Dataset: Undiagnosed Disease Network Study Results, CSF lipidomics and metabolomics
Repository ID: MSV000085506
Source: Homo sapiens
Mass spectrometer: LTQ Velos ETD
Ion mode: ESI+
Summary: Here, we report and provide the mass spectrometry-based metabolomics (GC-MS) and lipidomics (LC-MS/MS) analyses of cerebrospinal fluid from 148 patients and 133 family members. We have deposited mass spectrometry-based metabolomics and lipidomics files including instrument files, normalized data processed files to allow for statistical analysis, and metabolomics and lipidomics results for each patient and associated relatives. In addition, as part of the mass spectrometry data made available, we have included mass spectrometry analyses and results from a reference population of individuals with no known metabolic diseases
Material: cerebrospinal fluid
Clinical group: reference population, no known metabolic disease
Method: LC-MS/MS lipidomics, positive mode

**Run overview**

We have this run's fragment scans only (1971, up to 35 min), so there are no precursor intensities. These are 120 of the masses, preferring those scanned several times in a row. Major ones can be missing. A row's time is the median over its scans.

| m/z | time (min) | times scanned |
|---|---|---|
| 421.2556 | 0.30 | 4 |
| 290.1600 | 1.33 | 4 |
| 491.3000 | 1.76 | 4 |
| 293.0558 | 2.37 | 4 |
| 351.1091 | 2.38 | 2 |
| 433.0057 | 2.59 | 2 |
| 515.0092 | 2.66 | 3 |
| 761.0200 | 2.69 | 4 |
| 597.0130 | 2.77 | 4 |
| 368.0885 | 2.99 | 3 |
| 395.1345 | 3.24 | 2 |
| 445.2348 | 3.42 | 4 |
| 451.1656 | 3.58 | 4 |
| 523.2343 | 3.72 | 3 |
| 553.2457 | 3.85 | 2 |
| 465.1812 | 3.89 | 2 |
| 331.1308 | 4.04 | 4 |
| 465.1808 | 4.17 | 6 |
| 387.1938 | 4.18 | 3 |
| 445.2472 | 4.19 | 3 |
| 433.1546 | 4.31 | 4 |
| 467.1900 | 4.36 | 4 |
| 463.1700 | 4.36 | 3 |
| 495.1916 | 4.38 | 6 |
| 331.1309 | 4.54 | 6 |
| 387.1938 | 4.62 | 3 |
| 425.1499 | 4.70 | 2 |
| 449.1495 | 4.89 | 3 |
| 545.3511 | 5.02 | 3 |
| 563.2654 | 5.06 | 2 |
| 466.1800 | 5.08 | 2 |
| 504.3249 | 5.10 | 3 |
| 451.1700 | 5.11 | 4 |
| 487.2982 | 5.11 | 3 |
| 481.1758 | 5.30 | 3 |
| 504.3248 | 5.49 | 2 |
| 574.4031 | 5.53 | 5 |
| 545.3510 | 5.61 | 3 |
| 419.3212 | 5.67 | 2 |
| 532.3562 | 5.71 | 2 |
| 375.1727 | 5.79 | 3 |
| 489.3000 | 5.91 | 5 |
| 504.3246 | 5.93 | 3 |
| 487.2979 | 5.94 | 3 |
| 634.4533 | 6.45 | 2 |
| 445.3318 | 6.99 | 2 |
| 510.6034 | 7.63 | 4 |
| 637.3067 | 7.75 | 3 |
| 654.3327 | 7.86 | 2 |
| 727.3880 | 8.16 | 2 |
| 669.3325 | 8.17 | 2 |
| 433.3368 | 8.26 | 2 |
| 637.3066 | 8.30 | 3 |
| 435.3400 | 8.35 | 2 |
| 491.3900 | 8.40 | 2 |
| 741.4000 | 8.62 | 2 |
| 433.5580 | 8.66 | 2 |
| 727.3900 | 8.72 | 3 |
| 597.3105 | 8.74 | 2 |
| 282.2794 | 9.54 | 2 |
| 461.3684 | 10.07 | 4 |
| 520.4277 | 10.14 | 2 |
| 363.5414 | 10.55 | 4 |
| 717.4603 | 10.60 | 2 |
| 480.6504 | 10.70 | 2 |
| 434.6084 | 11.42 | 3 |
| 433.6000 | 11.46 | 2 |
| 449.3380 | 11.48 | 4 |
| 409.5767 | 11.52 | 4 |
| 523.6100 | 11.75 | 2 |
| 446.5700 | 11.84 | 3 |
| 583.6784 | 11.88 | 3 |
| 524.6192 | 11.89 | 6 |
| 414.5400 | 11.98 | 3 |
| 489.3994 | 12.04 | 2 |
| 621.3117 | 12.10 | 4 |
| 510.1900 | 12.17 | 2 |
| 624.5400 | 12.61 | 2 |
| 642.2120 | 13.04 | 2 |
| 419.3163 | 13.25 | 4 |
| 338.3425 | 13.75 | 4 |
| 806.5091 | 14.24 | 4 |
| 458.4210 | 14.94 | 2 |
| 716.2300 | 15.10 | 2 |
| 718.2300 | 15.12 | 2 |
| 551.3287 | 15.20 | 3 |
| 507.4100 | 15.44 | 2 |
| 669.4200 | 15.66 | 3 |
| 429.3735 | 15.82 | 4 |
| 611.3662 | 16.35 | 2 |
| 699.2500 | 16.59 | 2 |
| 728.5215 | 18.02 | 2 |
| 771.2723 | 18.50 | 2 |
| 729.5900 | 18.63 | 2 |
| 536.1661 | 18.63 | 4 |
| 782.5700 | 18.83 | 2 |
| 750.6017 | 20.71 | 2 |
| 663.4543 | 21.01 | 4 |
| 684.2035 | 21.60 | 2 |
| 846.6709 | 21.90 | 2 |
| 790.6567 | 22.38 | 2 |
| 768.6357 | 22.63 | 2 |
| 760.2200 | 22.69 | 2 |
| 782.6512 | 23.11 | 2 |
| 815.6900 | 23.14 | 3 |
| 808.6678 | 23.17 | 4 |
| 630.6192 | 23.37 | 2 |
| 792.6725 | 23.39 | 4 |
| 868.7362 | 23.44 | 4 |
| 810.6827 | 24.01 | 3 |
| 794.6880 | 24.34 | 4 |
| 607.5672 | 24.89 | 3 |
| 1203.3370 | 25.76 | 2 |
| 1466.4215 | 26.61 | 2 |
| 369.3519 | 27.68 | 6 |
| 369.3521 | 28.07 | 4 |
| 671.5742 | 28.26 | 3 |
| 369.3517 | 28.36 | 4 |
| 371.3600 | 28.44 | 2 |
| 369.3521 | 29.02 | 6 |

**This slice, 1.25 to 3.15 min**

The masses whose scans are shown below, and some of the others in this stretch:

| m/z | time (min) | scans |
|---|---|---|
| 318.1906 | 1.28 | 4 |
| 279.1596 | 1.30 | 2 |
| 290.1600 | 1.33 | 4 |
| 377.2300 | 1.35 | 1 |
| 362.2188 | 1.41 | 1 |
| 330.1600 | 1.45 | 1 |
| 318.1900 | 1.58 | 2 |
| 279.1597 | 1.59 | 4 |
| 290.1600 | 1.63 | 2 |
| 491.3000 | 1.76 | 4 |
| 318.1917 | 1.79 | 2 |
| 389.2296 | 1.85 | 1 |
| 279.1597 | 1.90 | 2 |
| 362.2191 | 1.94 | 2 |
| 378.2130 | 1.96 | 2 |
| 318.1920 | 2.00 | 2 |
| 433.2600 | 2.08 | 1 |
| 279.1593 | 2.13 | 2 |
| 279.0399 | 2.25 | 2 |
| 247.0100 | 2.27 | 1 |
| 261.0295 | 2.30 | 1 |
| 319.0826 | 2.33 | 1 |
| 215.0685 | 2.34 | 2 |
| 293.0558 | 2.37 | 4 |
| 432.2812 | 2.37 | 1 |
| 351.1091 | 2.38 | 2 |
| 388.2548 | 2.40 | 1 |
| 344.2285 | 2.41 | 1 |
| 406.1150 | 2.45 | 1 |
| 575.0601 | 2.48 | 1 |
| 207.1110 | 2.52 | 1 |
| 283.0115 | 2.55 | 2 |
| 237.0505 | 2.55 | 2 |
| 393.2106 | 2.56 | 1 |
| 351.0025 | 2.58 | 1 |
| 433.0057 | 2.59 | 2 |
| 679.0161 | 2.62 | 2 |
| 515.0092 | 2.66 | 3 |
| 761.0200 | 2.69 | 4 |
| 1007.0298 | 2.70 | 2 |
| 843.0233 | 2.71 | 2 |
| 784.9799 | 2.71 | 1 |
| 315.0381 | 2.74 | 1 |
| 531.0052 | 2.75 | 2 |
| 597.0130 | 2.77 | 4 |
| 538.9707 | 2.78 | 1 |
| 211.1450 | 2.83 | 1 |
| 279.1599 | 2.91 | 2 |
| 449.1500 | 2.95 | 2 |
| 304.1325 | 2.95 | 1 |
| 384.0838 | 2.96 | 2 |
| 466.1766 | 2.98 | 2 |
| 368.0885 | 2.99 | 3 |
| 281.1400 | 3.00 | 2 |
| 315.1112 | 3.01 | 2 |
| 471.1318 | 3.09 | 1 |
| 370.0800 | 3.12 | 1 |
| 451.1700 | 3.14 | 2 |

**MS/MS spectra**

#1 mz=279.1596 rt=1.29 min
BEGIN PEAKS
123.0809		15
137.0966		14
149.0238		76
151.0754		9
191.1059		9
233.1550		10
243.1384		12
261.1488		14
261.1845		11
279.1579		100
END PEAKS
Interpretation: Likely formula C16H22O4 ([M+H]+, ion C16H23O4+). Estimated probability 1.00.
Candidates for C16H22O4 [M+H]+, with the chance of each: 0.16 Dibutyl phthalate, CCCCOC(=O)c1ccccc1C(=O)OCCCC; 0.06 Octyl hydrogen phthalate, CCCCCCCCOC(=O)c1ccccc1C(=O)O; 0.06 MEHP, CCCCC(CC)COC(=O)c1ccccc1C(=O)O; 0.04 Diisobutyl phthalate, CC(C)COC(=O)c1ccccc1C(=O)OCC(C)C; 0.68 not listed
Fragment ions: 279.1579 C16H23O4+ (precursor); 261.1488 C16H21O3+ loss of H2O; 243.1384 C16H19O2+ loss of 2 H2O; 233.1550 C15H21O2+ loss of CH2O2; 151.0754 C9H11O2+ loss of C7H12O2; 149.0238 C8H5O3+ loss of C8H18O; 137.0966 C9H13O+ loss of C7H10O3; 123.0809 C8H11O+ loss of C8H12O3

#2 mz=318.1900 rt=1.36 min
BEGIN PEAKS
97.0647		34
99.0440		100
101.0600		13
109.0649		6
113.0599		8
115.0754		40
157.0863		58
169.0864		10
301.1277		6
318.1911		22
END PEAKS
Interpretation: Likely formula C15H24O6 ([M+NH4]+, ion C15H28NO6+). Estimated probability 0.93.
Fragment ions: 318.1911 C15H28NO6+ (precursor); 169.0864 C9H13O3+ loss of C6H15NO3; 157.0863 C8H13O3+ loss of C7H15NO3; 115.0754 C6H11O2+; 113.0599 C6H9O2+; 109.0649 C7H9O+; 101.0600 C5H9O2+; 99.0440 C5H7O2+; 97.0647 C6H9O+

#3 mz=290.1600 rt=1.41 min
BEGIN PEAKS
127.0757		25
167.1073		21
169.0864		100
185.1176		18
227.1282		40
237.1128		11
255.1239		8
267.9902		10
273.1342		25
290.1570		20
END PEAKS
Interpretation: The ion is C13H24NO6+. Estimated probability 0.99.
Fragment ions: 273.1342 C13H21O6+ loss of NH3; 255.1239 C13H19O5+ loss of H2O + NH3; 237.1128 C13H17O4+ loss of 2 H2O + NH3; 227.1282 C12H19O4+ loss of CH5NO2; 185.1176 C10H17O3+ loss of C3H7NO3; 169.0864 C9H13O3+ loss of C4H11NO3; 167.1073 C10H15O2+ loss of C3H9NO4; 127.0757 C7H11O2+ loss of C6H13NO4

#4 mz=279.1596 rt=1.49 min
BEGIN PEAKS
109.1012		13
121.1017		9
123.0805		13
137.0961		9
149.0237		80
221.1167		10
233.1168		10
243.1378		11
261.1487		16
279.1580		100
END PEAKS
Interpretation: Likely formula C16H22O4 ([M+H]+, ion C16H23O4+). Estimated probability 1.00.
Fragment ions: 279.1580 C16H23O4+ (precursor); 261.1487 C16H21O3+ loss of H2O; 243.1378 C16H19O2+ loss of 2 H2O; 233.1168 C14H17O3+ loss of C2H6O; 149.0237 C8H5O3+ loss of C8H18O; 137.0961 C9H13O+ loss of C7H10O3; 123.0805 C8H11O+ loss of C8H12O3; 121.1017 C9H13+ loss of C7H10O4; 109.1012 C8H13+ loss of C8H10O4

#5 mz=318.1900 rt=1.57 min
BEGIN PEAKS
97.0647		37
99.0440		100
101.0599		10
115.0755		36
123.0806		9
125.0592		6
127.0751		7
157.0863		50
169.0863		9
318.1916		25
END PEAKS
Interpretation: Likely formula C15H24O6 ([M+NH4]+, ion C15H28NO6+). Estimated probability 0.93.
Fragment ions: 318.1916 C15H28NO6+ (precursor); 169.0863 C9H13O3+ loss of C6H15NO3; 157.0863 C8H13O3+ loss of C7H15NO3; 127.0751 C7H11O2+ loss of C8H17NO4; 125.0592 C7H9O2+ loss of C8H19NO4; 123.0806 C8H11O+ loss of C7H17NO5; 115.0755 C6H11O2+; 101.0599 C5H9O2+; 99.0440 C5H7O2+; 97.0647 C6H9O+

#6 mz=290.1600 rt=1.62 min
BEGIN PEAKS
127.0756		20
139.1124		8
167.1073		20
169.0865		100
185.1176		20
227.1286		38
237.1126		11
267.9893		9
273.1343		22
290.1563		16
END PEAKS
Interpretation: The ion is C13H24NO6+. Estimated probability 0.99.
Fragment ions: 273.1343 C13H21O6+ loss of NH3; 237.1126 C13H17O4+ loss of 2 H2O + NH3; 227.1286 C12H19O4+ loss of CH5NO2; 185.1176 C10H17O3+ loss of C3H7NO3; 169.0865 C9H13O3+ loss of C4H11NO3; 167.1073 C10H15O2+ loss of C3H9NO4; 139.1124 C9H15O+ loss of C4H9NO5; 127.0756 C7H11O2+ loss of C6H13NO4

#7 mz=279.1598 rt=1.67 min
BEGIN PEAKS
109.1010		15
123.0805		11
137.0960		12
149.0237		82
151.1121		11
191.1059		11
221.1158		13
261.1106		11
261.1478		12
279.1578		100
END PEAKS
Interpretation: Likely formula C16H22O4 ([M+H]+, ion C16H23O4+). Estimated probability 0.93. Class: Benzene and substituted derivatives.
Fragment ions: 279.1578 C16H23O4+ (precursor); 151.1121 C10H15O+ loss of C6H8O3; 149.0237 C8H5O3+ loss of C8H18O; 137.0960 C9H13O+ loss of C7H10O3; 123.0805 C8H11O+ loss of C8H12O3; 109.1010 C8H13+ loss of C8H10O4

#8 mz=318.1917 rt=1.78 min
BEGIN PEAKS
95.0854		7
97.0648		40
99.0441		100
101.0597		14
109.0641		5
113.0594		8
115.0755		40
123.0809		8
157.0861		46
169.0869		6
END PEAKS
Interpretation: Likely formula C15H24O6 ([M+NH4]+, ion C15H28NO6+). Estimated probability 0.93.
Fragment ions: 169.0869 C9H13O3+ loss of C6H15NO3; 157.0861 C8H13O3+ loss of C7H15NO3; 123.0809 C8H11O+ loss of C7H17NO5; 115.0755 C6H11O2+; 113.0594 C6H9O2+; 109.0641 C7H9O+; 101.0597 C5H9O2+; 99.0441 C5H7O2+; 97.0648 C6H9O+; 95.0854 C7H11+

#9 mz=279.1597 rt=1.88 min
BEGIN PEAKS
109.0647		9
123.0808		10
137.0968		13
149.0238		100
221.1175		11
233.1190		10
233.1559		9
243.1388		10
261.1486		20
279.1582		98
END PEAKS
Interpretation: Likely formula C16H22O4 ([M+H]+, ion C16H23O4+). Estimated probability 1.00. Class: Benzene and substituted derivatives.
Candidates for C16H22O4 [M+H]+, with the chance of each: 0.16 Dibutyl phthalate, CCCCOC(=O)c1ccccc1C(=O)OCCCC; 0.07 Dibutyl terephthalate, CCCCOC(=O)c1ccc(C(=O)OCCCC)cc1; 0.05 Mono(2-ethylhexyl) terephthalate, CCCCC(CC)COC(=O)c1ccc(C(=O)O)cc1; 0.05 Octyl hydrogen phthalate, CCCCCCCCOC(=O)c1ccccc1C(=O)O; 0.04 Diisobutyl phthalate, CC(C)COC(=O)c1ccccc1C(=O)OCC(C)C; 0.63 not listed
Fragment ions: 279.1582 C16H23O4+ (precursor); 261.1486 C16H21O3+ loss of H2O; 243.1388 C16H19O2+ loss of 2 H2O; 221.1175 C13H17O3+ loss of C3H6O; 149.0238 C8H5O3+ loss of C8H18O; 137.0968 C9H13O+ loss of C7H10O3; 123.0808 C8H11O+ loss of C8H12O3; 109.0647 C7H9O+ loss of C9H14O3

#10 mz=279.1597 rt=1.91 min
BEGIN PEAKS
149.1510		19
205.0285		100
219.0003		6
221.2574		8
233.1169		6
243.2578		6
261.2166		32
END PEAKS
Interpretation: The ion is C16H23O4+. This scan alone may not settle the call. Much of the strong signal is not assigned to this ion.

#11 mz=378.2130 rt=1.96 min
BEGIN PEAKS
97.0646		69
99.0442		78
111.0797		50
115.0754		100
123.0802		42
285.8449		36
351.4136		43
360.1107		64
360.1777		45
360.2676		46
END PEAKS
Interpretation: Tentative composition C17H32NO8+. This scan alone may not settle the call. Estimated probability 0.72.
Fragment ions: 360.1777 C17H28O8+•; 123.0802 C8H11O+; 115.0754 C6H11O2+; 99.0442 C5H7O2+; 97.0646 C6H9O+

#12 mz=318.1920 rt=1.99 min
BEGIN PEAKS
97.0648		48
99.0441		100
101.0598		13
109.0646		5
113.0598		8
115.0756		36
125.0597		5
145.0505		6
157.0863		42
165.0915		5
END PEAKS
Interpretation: Likely formula C15H24O6 ([M+NH4]+, ion C15H28NO6+). Estimated probability 0.93.
Fragment ions: 165.0915 C10H13O2+; 157.0863 C8H13O3+ loss of C7H15NO3; 145.0505 C6H9O4+ loss of C9H19NO2; 125.0597 C7H9O2+ loss of C8H19NO4; 115.0756 C6H11O2+; 113.0598 C6H9O2+; 109.0646 C7H9O+; 101.0598 C5H9O2+; 99.0441 C5H7O2+; 97.0648 C6H9O+

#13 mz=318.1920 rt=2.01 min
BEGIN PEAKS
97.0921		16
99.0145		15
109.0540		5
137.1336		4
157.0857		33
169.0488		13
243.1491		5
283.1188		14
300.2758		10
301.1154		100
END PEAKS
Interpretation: The ion is C15H28NO6+. This scan alone may not settle the call. Much of the strong signal is not assigned to this ion.

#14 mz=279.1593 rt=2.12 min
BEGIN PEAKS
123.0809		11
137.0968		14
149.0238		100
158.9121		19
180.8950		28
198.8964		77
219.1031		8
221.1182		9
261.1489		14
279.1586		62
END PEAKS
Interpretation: Likely formula C16H22O4 ([M+H]+, ion C16H23O4+). Estimated probability 0.71. Class: Benzene and substituted derivatives.
Fragment ions: 279.1586 C16H23O4+ (precursor); 261.1489 C16H21O3+ loss of H2O; 221.1182 C13H17O3+ loss of C3H6O; 219.1031 C13H15O3+ loss of C3H8O; 149.0238 C8H5O3+ loss of C8H18O; 137.0968 C9H13O+ loss of C7H10O3; 123.0809 C8H11O+ loss of C8H12O3

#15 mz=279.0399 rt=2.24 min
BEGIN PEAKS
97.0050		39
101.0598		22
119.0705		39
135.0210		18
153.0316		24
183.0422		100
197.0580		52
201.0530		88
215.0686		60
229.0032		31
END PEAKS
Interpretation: Ranked ion formulas (unconfirmed): C6H17O8P2+, score 0.78; C11H13NaO5P+, score 0.08. If right, neutral C6H16O8P2, [M+H]+. If C6H17O8P2+: fragment formulas: 229.0032 C5H11O6P2+, 197.0580 C6H14O5P+, 183.0422 C5H12O5P+, 153.0316 C4H10O4P+, 135.0210 C4H8O3P+, 119.0705 C5H11O3+, 101.0598 C5H9O2+, 97.0050 CH6O3P+. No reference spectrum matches.

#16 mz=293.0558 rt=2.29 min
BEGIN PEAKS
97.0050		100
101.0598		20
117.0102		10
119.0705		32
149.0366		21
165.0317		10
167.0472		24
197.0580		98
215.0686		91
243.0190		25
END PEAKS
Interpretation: Small ions: 119.0705 C5H11O3+, 101.0598 C5H9O2+. Ranked ion formulas (unconfirmed): C7H19O8P2+, score 0.13. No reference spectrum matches.

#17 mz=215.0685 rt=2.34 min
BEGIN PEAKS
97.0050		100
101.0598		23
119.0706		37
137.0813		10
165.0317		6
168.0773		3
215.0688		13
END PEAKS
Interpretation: Tentative composition C6H16O6P+. Estimated probability 0.68. Class: Organic phosphonic acids and derivatives.
Fragment ions: 215.0688 C6H16O6P+ (precursor); 165.0317 C5H10O4P+; 119.0706 C5H11O3+ loss of CH5O3P; 101.0598 C5H9O2+; 97.0050 CH6O3P+ loss of C5H10O3

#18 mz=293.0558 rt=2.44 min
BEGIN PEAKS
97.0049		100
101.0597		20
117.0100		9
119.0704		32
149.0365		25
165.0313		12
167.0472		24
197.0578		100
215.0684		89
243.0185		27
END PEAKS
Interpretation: Small ions: 119.0704 C5H11O3+, 101.0597 C5H9O2+. Ranked ion formulas (unconfirmed): C7H19O8P2+, score 0.28. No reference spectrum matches.

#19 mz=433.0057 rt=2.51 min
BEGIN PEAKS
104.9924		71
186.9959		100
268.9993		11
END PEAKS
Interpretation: Probably not a sample metabolite as such: salt cluster ion, C10H15O10Na6+. Estimated probability 0.87.

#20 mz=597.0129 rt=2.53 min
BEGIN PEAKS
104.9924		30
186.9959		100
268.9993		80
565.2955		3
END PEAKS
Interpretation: Probably not a sample metabolite as such: salt cluster ion, C14H21O14Na8+. Estimated probability 0.94.

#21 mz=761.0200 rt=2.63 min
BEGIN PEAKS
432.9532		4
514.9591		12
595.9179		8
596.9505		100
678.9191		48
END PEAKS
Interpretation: Probably not a sample metabolite as such: salt cluster ion, C18H27O18Na10+. This scan alone may not settle the call. Estimated probability 0.84.

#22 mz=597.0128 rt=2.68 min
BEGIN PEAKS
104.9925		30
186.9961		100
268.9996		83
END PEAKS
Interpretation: Probably not a sample metabolite as such: salt cluster ion, C14H21O14Na8+. Estimated probability 0.94.

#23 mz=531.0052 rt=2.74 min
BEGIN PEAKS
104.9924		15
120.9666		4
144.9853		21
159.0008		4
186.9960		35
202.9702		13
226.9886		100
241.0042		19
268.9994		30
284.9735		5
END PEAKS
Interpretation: Reads as inorganic or metal-containing ion. This scan alone may not settle the call. Estimated probability 0.60.

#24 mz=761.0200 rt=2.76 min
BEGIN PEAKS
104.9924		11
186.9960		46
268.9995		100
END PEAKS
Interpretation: Probably not a sample metabolite as such: salt cluster ion, C18H27O18Na10+. Estimated probability 0.85.

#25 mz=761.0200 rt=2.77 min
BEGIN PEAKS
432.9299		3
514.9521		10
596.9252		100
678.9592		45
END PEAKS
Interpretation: Probably not a sample metabolite as such: salt cluster ion, C18H27O18Na10+. This scan alone may not settle the call. Estimated probability 0.83.

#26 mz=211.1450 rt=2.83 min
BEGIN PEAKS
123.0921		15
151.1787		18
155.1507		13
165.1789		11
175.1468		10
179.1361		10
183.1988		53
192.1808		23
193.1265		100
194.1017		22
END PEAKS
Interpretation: Small ions: 123.0921 C7H11N2+. No confident formula. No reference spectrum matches.

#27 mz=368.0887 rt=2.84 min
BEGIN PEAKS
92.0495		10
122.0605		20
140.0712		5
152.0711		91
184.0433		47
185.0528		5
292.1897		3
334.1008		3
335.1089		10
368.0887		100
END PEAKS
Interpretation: Level 2: Pantoprazole sulfide | C16H15F2N3O3S | [M+H]+ | COc1ccnc(CSc2nc3cc(OC(F)F)ccc3[nH]2)c1OC.
Fragment ions: 368.0887 C16H16F2N3O3S+ (precursor); 335.1089 C16H15F2N3O3+•; 334.1008 C16H14F2N3O3+ loss of H2S; 185.0528 C8H7F2N2O+ (*c1nc2cc(OC(F)F)ccc2[nH]1); 122.0605 C7H8NO+; 92.0495 C6H6N+

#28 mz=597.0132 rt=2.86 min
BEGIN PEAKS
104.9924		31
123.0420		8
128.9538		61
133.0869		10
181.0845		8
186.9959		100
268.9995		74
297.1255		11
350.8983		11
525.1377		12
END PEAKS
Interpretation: Probably not a sample metabolite as such: salt cluster ion, C14H21O14Na8+. This scan alone may not settle the call. Estimated probability 0.92.

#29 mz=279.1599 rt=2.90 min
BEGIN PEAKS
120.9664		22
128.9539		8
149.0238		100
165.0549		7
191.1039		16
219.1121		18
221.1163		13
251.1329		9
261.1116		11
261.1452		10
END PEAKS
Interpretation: Likely formula C16H22O4 ([M+H]+, ion C16H23O4+). Estimated probability 0.87. Class: Benzene and substituted derivatives.
Candidates for C16H22O4 [M+H]+, with the chance of each: 0.33 Dibutyl phthalate, CCCCOC(=O)c1ccccc1C(=O)OCCCC; 0.04 Diisobutyl phthalate, CC(C)COC(=O)c1ccccc1C(=O)OCC(C)C; 0.04 Octyl hydrogen phthalate, CCCCCCCCOC(=O)c1ccccc1C(=O)O; 0.59 not listed
Fragment ions: 165.0549 C9H9O3+ loss of C7H14O; 149.0238 C8H5O3+ loss of C8H18O

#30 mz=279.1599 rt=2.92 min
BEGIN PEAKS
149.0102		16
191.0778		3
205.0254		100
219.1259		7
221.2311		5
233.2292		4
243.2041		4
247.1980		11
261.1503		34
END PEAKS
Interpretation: The ion is C16H23O4+. This scan alone may not settle the call. Much of the strong signal is not assigned to this ion.

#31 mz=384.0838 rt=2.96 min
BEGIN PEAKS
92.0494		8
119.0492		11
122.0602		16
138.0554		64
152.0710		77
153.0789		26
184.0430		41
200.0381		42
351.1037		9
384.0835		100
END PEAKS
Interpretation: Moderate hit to Pantoprazole, c1(OC)ccnc(C[S+]([O-])c2nc3cc(OC(F)F)ccc3[nH]2)c1OC; C16H15F2N3O4S as [M+H]+. The formula is firmer than the structure. Belongs to Organoheterocyclic compounds > Benzimidazoles.
Fragment ions: 384.0835 C16H16F2N3O4S+ (precursor); 200.0381 C8H10NO3S+ loss of C8H6F2N2O; 153.0789 C8H11NO2+•; 152.0710 C8H10NO2+; 138.0554 C7H8NO2+; 122.0602 C7H8NO+; 92.0494 C6H6N+

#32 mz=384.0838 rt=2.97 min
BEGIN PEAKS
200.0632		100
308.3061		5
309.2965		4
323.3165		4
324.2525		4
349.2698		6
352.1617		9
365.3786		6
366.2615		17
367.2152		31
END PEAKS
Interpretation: Tentatively Pantoprazole, COc1ccnc(CS(=O)c2nc3cc(OC(F)F)ccc3[nH]2)c1OC (C16H15F2N3O4S, [M+H]+). This scan alone may not settle the call. Estimated probability 0.69.
Candidates for C16H15F2N3O4S [M+H]+, with the chance of each: 0.69 Pantoprazole, COc1ccnc(CS(=O)c2nc3cc(OC(F)F)ccc3[nH]2)c1OC; 0.03 COc1ccnc(CS(=O)c2nc3ccc(C(O)(F)F)cc3[nH]2)c1OC; 0.28 not listed

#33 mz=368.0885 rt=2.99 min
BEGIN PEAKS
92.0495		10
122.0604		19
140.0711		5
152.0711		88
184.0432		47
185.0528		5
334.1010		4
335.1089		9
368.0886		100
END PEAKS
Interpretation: Neutral formula C16H15F2N3O3S ([M+H]+); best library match Pantoprazole sulfide, SMILES c1cnc(CSc2nc3cc(OC(F)F)ccc3[nH]2)c(OC)c1OC.
Fragment ions: 368.0886 C16H16F2N3O3S+ (precursor); 335.1089 C16H15F2N3O3+•; 334.1010 C16H14F2N3O3+ loss of H2S; 185.0528 C8H7F2N2O+ (*c1nc2cc(OC(F)F)ccc2[nH]1); 184.0432 C8H10NO2S+ (*SCc1nccc(OC)c1OC); 152.0711 C8H10NO2+ (*Cc1nccc(OC)c1OC); 122.0604 C7H8NO+; 92.0495 C6H6N+

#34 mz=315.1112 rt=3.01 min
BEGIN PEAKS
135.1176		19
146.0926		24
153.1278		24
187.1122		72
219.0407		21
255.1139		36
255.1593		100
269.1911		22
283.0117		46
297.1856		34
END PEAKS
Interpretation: Small ions: 153.1278 C10H17O+, 146.0926 C5H12N3O2+, 135.1176 C10H15+. No confident formula. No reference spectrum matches.

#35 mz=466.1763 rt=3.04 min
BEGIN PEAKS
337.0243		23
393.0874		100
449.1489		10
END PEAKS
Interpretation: No confident formula. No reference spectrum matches.

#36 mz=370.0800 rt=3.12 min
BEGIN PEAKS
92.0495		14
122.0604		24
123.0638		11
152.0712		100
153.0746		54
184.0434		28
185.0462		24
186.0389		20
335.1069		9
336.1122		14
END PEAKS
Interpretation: Small ions: 152.0712 C8H10NO2+, 122.0604 C7H8NO+, 92.0495 C6H6N+. No confident formula. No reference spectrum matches.

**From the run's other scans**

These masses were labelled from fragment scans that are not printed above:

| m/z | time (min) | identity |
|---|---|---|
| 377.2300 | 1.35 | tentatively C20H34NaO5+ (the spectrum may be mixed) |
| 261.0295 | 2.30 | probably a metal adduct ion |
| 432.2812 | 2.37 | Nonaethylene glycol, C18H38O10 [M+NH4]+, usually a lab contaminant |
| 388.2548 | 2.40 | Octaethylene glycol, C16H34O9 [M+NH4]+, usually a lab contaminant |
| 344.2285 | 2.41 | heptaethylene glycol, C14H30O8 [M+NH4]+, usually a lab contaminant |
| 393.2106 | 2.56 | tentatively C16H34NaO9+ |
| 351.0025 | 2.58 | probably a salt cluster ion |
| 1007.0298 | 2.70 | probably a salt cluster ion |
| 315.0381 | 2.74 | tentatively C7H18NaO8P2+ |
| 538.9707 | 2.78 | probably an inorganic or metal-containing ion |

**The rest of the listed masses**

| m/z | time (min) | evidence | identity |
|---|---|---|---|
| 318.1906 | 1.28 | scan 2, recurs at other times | probably C15H24O6 [M+NH4]+ (perhaps background, or a peak's tail) |
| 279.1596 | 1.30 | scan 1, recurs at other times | probably C16H22O4 [M+H]+ (perhaps background, or a peak's tail) |
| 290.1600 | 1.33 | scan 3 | C13H24NO6+ |
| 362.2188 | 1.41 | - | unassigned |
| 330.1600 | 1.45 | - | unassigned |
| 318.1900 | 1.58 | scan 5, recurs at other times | probably C15H24O6 [M+NH4]+ (perhaps background, or a peak's tail) |
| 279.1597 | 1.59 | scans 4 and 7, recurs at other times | probably C16H22O4 [M+H]+ (perhaps background, or a peak's tail) |
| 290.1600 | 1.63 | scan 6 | C13H24NO6+ |
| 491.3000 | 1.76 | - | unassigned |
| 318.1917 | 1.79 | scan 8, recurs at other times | probably C15H24O6 [M+NH4]+ (perhaps background, or a peak's tail) |
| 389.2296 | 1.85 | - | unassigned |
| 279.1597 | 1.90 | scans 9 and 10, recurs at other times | probably C16H22O4 [M+H]+ (perhaps background, or a peak's tail) |
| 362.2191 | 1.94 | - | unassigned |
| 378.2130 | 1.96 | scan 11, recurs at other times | tentatively C17H32NO8+ (perhaps background, or a peak's tail) |
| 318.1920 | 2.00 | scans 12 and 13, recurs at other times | probably C15H24O6 [M+NH4]+ (perhaps background, or a peak's tail) |
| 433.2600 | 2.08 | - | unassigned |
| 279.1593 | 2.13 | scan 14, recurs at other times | probably C16H22O4 [M+H]+ (perhaps background, or a peak's tail) |
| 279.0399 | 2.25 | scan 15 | unassigned |
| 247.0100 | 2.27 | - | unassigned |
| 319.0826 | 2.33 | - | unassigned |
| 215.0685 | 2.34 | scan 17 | tentatively C6H16O6P+ |
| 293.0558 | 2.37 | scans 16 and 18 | unassigned |
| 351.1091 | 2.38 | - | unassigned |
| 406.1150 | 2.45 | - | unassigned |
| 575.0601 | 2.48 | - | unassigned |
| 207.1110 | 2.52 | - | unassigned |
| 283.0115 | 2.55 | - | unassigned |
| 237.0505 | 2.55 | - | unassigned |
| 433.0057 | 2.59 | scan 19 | probably a salt cluster ion |
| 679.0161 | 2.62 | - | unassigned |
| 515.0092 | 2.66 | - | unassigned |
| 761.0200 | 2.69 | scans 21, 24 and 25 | probably a salt cluster ion |
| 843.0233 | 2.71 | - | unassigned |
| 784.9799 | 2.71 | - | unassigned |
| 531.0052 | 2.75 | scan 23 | probably an inorganic or metal-containing ion |
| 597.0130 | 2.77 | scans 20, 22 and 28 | probably a salt cluster ion |
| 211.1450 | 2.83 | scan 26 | unassigned |
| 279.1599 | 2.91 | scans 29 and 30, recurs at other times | probably C16H22O4 [M+H]+ (perhaps background, or a peak's tail) |
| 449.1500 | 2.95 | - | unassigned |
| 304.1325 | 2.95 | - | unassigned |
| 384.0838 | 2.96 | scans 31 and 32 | tentatively Pantoprazole or an isomer, C16H15F2N3O4S [M+H]+ |
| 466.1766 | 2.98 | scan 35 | unassigned |
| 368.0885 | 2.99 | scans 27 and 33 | putatively Pantoprazole sulfide, C16H15F2N3O3S [M+H]+ |
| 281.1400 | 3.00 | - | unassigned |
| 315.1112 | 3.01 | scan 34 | unassigned |
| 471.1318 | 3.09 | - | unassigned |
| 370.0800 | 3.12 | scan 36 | unassigned |
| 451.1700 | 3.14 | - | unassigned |